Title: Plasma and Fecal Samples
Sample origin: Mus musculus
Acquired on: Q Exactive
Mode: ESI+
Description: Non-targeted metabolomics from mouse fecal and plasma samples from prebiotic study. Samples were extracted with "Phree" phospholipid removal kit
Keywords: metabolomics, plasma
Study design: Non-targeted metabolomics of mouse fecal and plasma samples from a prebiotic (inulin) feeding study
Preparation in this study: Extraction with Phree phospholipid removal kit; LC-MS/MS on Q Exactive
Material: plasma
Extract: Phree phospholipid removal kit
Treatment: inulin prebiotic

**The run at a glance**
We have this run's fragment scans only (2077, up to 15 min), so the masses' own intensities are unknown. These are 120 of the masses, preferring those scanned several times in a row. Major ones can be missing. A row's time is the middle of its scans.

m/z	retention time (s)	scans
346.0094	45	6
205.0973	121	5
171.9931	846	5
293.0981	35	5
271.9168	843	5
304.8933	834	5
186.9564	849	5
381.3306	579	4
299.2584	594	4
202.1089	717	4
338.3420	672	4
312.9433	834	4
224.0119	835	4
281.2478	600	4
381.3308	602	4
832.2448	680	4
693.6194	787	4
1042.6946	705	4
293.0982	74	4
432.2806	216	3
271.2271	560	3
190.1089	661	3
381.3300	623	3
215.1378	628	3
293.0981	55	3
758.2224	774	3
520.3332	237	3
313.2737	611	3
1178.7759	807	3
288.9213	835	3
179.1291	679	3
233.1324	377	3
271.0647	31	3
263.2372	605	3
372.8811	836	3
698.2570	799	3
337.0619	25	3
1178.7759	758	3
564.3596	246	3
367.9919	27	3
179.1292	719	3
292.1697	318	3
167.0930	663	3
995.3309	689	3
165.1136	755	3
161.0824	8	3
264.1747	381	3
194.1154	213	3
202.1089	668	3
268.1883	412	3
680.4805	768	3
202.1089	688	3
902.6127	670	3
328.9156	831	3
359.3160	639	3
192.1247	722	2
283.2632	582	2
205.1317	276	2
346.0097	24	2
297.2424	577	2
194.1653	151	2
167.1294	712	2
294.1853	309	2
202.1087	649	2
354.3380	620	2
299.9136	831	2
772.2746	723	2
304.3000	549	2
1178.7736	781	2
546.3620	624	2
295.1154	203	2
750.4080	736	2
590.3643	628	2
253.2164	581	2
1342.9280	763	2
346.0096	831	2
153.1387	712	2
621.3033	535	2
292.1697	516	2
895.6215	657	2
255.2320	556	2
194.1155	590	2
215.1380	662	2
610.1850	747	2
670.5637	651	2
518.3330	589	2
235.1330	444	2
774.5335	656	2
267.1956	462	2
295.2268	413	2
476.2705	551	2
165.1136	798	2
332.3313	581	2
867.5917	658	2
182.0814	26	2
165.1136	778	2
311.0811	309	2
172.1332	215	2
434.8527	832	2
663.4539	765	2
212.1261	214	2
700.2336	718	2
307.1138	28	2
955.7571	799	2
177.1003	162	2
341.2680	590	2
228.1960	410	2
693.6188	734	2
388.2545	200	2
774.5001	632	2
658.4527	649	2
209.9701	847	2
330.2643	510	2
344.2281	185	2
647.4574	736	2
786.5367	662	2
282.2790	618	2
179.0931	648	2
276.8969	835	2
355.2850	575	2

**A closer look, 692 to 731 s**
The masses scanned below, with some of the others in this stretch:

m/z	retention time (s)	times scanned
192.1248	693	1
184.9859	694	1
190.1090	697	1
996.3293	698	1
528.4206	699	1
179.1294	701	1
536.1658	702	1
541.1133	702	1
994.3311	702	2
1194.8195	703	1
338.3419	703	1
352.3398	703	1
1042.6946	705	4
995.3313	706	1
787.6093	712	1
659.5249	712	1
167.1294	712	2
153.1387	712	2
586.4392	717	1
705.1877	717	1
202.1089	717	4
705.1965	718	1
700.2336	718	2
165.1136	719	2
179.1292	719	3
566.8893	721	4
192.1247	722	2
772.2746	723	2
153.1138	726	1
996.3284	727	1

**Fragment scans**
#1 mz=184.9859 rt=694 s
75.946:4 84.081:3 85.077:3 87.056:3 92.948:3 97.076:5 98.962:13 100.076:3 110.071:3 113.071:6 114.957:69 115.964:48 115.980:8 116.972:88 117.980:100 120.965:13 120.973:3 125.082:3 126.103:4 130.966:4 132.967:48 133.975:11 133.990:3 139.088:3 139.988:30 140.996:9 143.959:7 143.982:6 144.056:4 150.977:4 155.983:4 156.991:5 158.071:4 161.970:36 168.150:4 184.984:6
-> Reads as inorganic or metal-containing ion.

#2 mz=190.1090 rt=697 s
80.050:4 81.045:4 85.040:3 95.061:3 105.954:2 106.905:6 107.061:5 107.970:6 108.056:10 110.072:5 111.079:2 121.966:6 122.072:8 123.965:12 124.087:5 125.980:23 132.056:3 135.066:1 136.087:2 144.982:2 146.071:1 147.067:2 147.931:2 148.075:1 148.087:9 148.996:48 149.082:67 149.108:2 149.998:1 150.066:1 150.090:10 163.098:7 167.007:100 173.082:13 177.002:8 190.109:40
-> Tentative composition C9H12N5+. This spectrum alone may not be enough to confirm it. Much of the strong signal is not assigned to this ion.

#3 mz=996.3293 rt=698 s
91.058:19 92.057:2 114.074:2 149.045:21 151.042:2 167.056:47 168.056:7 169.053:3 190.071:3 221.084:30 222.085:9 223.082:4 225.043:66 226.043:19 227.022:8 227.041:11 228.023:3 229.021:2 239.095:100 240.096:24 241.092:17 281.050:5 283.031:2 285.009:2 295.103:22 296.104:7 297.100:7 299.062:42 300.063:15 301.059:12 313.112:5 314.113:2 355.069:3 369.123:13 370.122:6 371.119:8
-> Reads as siloxane background ion.

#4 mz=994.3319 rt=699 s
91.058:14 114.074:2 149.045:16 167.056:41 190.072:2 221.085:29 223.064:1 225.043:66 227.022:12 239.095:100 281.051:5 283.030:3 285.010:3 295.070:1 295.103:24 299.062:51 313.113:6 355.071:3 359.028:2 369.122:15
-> Reads as siloxane background ion.

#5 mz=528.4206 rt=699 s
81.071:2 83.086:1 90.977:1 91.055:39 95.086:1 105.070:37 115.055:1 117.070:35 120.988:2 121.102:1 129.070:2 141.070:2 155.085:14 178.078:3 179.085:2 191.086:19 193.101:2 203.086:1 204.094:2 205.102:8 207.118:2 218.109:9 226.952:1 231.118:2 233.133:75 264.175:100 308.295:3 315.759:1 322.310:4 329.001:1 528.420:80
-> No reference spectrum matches. Tentative formulas, best first: C37H54NO+ 0.85. Assuming C37H54NO+: fragments: 264.175 C19H22N+, 233.133 C18H17+, 205.102 C16H13+, 191.086 C15H11+, 155.085 C12H11+, 117.070 C9H9+, 105.070 C8H9+, 91.055 C7H7+.

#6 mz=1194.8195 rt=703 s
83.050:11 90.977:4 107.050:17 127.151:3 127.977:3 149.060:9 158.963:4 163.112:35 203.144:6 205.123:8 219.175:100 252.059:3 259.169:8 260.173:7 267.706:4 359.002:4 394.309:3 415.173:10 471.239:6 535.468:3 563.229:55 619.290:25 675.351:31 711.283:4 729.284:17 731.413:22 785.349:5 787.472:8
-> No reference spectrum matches. No confident formula. Small ions: 163.112 C11H15O+, 107.050 C7H7O+, 83.050 C5H7O+.

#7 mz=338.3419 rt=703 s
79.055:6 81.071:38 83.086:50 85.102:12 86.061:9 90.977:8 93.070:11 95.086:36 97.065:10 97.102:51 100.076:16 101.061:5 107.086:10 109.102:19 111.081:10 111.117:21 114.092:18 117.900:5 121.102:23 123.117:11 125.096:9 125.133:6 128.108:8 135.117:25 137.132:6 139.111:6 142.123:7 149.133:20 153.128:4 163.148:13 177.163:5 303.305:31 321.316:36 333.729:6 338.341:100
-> Likely formula C22H43NO ([M+H]+, ion C22H44NO+). Class: Fatty Acyls.
Annotated peaks:
m/z 79.055 C6H7+
m/z 81.071 C6H9+
m/z 83.086 C6H11+
m/z 85.102 C6H13+
m/z 86.061 C4H8NO+
m/z 93.070 C7H9+
m/z 95.086 C7H11+
m/z 97.065 C6H9O+
m/z 97.102 C7H13+
m/z 100.076 C5H10NO+
m/z 107.086 C8H11+
m/z 109.102 C8H13+
m/z 111.081 C7H11O+
m/z 111.117 C8H15+
m/z 114.092 C6H12NO+
m/z 121.102 C9H13+
m/z 123.117 C9H15+
m/z 125.096 C8H13O+
m/z 125.133 C9H17+
m/z 128.108 C7H14NO+
m/z 135.117 C10H15+
m/z 137.132 C10H17+
m/z 139.111 C9H15O+
m/z 142.123 C8H16NO+
m/z 149.133 C11H17+
m/z 153.128 C10H17O+
m/z 163.148 C12H19+
m/z 177.163 C13H21+
m/z 303.305 C22H39+ loss of H2O + NH3
m/z 321.316 C22H41O+ loss of NH3
m/z 338.341 C22H44NO+ precursor

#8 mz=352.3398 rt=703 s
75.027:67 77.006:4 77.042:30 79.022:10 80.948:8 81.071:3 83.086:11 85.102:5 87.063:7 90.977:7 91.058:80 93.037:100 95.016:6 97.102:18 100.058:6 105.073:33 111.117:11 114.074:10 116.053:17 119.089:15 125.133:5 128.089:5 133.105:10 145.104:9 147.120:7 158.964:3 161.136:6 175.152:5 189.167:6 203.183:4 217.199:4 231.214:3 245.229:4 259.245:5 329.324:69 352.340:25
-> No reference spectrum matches. No confident formula. Small ions: 125.133 C9H17+, 111.117 C8H15+, 97.102 C7H13+, 85.102 C6H13+, 83.086 C6H11+.

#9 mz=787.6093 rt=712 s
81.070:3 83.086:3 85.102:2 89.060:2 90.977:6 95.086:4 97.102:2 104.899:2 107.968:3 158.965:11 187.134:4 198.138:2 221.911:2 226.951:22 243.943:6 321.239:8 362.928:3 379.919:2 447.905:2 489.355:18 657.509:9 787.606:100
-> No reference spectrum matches. No confident formula. Small ions: 97.102 C7H13+, 95.086 C7H11+, 89.060 C4H9O2+, 81.070 C6H9+.

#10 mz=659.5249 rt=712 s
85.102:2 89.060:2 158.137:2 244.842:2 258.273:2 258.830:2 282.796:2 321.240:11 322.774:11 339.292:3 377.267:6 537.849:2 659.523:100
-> Tentative composition C41H71O6+.

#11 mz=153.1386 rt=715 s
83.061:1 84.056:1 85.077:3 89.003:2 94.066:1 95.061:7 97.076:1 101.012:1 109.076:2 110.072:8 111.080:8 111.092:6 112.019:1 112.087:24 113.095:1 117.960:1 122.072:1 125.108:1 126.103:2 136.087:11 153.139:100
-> Tentative composition C9H17N2+. This spectrum alone may not be enough to confirm it.

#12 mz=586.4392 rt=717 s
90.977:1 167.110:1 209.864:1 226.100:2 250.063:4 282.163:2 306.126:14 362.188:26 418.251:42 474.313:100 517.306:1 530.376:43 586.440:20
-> Likely formula C36H60NO3P ([M+H]+, ion C36H61NO3P+). Class: Benzene and substituted derivatives.
Chance of each structure for C36H60NO3P [M+H]+:
CCCCN(CCCC)P(=O)(Oc1ccc(C(C)(C)C)cc1C(C)(C)C)Oc1ccc(C(C)(C)C)cc1C(C)(C)C (in silico) 0.11
CC(C)(C)c1cc(C(C)(C)C)c(OP(N)(=O)Oc2c(C(C)(C)C)cc(C(C)(C)C)cc2C(C)(C)C)c(C(C)(C)C)c1 (in silico) 0.03
other 0.86
Annotated peaks:
m/z 306.126 C16H21NO3P+
m/z 362.188 C20H29NO3P+
m/z 418.251 C24H37NO3P+
m/z 474.313 C28H45NO3P+
m/z 530.376 C32H53NO3P+ loss of C4H8
m/z 586.440 C36H61NO3P+ precursor

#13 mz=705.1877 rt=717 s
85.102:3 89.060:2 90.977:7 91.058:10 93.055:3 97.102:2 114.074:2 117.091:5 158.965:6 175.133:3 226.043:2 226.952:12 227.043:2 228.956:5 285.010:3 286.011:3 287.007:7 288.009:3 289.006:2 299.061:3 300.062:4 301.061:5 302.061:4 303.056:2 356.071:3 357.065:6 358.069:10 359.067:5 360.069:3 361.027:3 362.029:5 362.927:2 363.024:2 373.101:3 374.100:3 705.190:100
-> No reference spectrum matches. No confident formula. Small ions: 117.091 C6H13O2+, 97.102 C7H13+, 93.055 C3H9O3+, 89.060 C4H9O2+, 85.102 C6H13+. Possible markers: 89.060 (polyethylene glycol unit).

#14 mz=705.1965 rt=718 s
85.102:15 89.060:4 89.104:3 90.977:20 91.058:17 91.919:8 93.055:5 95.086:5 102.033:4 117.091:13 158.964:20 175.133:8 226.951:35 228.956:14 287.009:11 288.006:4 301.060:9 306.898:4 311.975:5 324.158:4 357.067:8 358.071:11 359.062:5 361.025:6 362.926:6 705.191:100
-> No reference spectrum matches. No confident formula. Small ions: 117.091 C6H13O2+, 95.086 C7H11+, 93.055 C3H9O3+, 89.060 C4H9O2+, 85.102 C6H13+.

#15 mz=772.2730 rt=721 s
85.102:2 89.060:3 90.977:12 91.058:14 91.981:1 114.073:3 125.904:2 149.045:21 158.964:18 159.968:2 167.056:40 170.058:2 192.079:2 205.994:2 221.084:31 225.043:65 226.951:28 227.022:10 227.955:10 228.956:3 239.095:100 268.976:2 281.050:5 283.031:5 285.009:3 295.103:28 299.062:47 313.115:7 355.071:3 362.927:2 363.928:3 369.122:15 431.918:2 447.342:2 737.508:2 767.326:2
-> Reads as siloxane background ion.

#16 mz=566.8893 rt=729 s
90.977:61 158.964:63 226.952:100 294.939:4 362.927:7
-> Reads as salt cluster ion.

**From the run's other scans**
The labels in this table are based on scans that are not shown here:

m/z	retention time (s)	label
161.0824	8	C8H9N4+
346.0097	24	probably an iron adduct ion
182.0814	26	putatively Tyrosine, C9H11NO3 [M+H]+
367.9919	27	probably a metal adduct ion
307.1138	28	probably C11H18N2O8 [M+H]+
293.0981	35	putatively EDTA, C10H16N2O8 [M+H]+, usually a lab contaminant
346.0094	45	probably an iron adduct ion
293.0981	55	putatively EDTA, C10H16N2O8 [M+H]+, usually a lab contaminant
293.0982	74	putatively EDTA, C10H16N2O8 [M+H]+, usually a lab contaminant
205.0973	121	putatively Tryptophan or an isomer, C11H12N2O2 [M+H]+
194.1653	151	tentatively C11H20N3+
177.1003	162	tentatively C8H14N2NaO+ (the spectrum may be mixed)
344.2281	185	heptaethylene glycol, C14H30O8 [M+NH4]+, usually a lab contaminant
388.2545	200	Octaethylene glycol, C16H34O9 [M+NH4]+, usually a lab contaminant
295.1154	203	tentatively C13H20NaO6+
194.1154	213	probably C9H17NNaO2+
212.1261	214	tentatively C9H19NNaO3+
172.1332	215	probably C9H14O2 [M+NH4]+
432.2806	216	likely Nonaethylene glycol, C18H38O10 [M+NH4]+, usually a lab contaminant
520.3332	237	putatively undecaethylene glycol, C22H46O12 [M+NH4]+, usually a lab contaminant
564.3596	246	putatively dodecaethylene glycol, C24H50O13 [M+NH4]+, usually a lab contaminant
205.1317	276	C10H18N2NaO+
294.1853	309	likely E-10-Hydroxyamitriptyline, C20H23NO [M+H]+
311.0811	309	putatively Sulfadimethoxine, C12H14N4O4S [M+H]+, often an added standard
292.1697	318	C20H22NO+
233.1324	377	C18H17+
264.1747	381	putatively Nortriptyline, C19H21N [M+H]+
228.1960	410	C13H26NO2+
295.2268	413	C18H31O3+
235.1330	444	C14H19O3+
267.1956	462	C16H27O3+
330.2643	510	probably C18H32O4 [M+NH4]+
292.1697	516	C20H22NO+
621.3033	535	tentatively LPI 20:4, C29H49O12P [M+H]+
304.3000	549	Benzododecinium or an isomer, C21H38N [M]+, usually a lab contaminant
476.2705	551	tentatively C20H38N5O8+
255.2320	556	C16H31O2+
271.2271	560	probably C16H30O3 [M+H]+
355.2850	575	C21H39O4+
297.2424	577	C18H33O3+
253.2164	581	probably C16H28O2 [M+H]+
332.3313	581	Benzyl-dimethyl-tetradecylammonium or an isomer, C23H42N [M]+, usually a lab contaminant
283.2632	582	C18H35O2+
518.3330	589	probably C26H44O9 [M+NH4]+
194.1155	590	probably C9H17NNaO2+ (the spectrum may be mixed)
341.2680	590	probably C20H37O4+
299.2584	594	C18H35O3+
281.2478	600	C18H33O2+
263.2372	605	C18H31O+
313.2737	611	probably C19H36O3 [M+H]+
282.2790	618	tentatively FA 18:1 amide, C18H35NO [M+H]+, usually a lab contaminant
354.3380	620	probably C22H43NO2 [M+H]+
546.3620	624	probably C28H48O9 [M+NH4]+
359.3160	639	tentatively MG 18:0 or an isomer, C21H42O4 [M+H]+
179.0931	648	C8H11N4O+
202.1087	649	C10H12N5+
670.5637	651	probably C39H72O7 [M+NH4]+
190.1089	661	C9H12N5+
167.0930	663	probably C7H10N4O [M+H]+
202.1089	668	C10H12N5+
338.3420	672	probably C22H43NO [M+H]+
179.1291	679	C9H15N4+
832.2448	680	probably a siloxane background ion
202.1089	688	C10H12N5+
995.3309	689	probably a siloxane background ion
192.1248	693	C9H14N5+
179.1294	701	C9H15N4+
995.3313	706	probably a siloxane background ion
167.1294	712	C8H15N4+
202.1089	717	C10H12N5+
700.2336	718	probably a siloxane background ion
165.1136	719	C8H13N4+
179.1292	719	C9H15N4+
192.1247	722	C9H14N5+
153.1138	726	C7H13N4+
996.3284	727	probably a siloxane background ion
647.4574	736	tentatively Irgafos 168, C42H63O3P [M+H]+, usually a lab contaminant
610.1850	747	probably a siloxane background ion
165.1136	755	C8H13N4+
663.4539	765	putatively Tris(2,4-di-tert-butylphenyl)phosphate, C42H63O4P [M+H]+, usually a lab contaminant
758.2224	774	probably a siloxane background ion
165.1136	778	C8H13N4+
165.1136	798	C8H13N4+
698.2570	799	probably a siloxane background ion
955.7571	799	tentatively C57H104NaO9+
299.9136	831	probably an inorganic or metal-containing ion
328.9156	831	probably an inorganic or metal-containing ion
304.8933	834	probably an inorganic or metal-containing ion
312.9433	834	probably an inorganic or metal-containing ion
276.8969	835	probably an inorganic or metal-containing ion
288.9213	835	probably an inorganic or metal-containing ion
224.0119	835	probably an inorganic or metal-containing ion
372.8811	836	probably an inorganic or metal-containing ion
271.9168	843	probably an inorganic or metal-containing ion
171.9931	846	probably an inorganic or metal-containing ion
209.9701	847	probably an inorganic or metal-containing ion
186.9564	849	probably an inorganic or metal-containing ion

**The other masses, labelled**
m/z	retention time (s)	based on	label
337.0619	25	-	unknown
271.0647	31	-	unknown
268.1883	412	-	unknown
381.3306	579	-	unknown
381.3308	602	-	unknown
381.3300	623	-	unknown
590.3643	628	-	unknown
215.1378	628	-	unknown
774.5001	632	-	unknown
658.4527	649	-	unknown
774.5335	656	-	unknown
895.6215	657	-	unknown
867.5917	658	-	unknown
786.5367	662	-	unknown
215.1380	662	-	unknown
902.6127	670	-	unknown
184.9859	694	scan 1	probably an inorganic or metal-containing ion
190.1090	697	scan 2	tentatively C9H12N5+ (the spectrum may be mixed)
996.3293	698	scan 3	probably a siloxane background ion
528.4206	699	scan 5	unknown
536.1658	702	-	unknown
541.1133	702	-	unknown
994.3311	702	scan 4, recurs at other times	probably a siloxane background ion (perhaps background, or a peak's tail)
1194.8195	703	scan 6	unknown
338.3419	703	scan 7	probably C22H43NO [M+H]+
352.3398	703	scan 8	unknown
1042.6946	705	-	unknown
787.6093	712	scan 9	unknown
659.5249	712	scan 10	tentatively C41H71O6+
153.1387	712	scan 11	tentatively C9H17N2+
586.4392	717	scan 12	probably C36H60NO3P [M+H]+
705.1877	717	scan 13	unknown
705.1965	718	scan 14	unknown
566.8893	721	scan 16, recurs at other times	probably a salt cluster ion (perhaps background, or a peak's tail)
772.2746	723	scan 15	probably a siloxane background ion
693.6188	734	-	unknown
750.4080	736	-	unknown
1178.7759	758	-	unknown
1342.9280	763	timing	probably [2M+NH4]+ of the molecule that gives 663.4539 (putatively Tris(2,4-di-tert-butylphenyl)phosphate), usually a lab contaminant
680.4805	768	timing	probably [M+NH4]+ of the molecule that gives 663.4539 (putatively Tris(2,4-di-tert-butylphenyl)phosphate), usually a lab contaminant
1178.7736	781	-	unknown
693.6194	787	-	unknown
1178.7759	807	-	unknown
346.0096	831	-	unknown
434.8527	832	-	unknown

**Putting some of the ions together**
- At 765 s, 3 masses probably come from one molecule, putatively Tris(2,4-di-tert-butylphenyl)phosphate (C42H63O4P), usually a lab contaminant: 663.4539 [M+H]+, 680.4805 [M+NH4]+ and 1342.9280 [2M+NH4]+.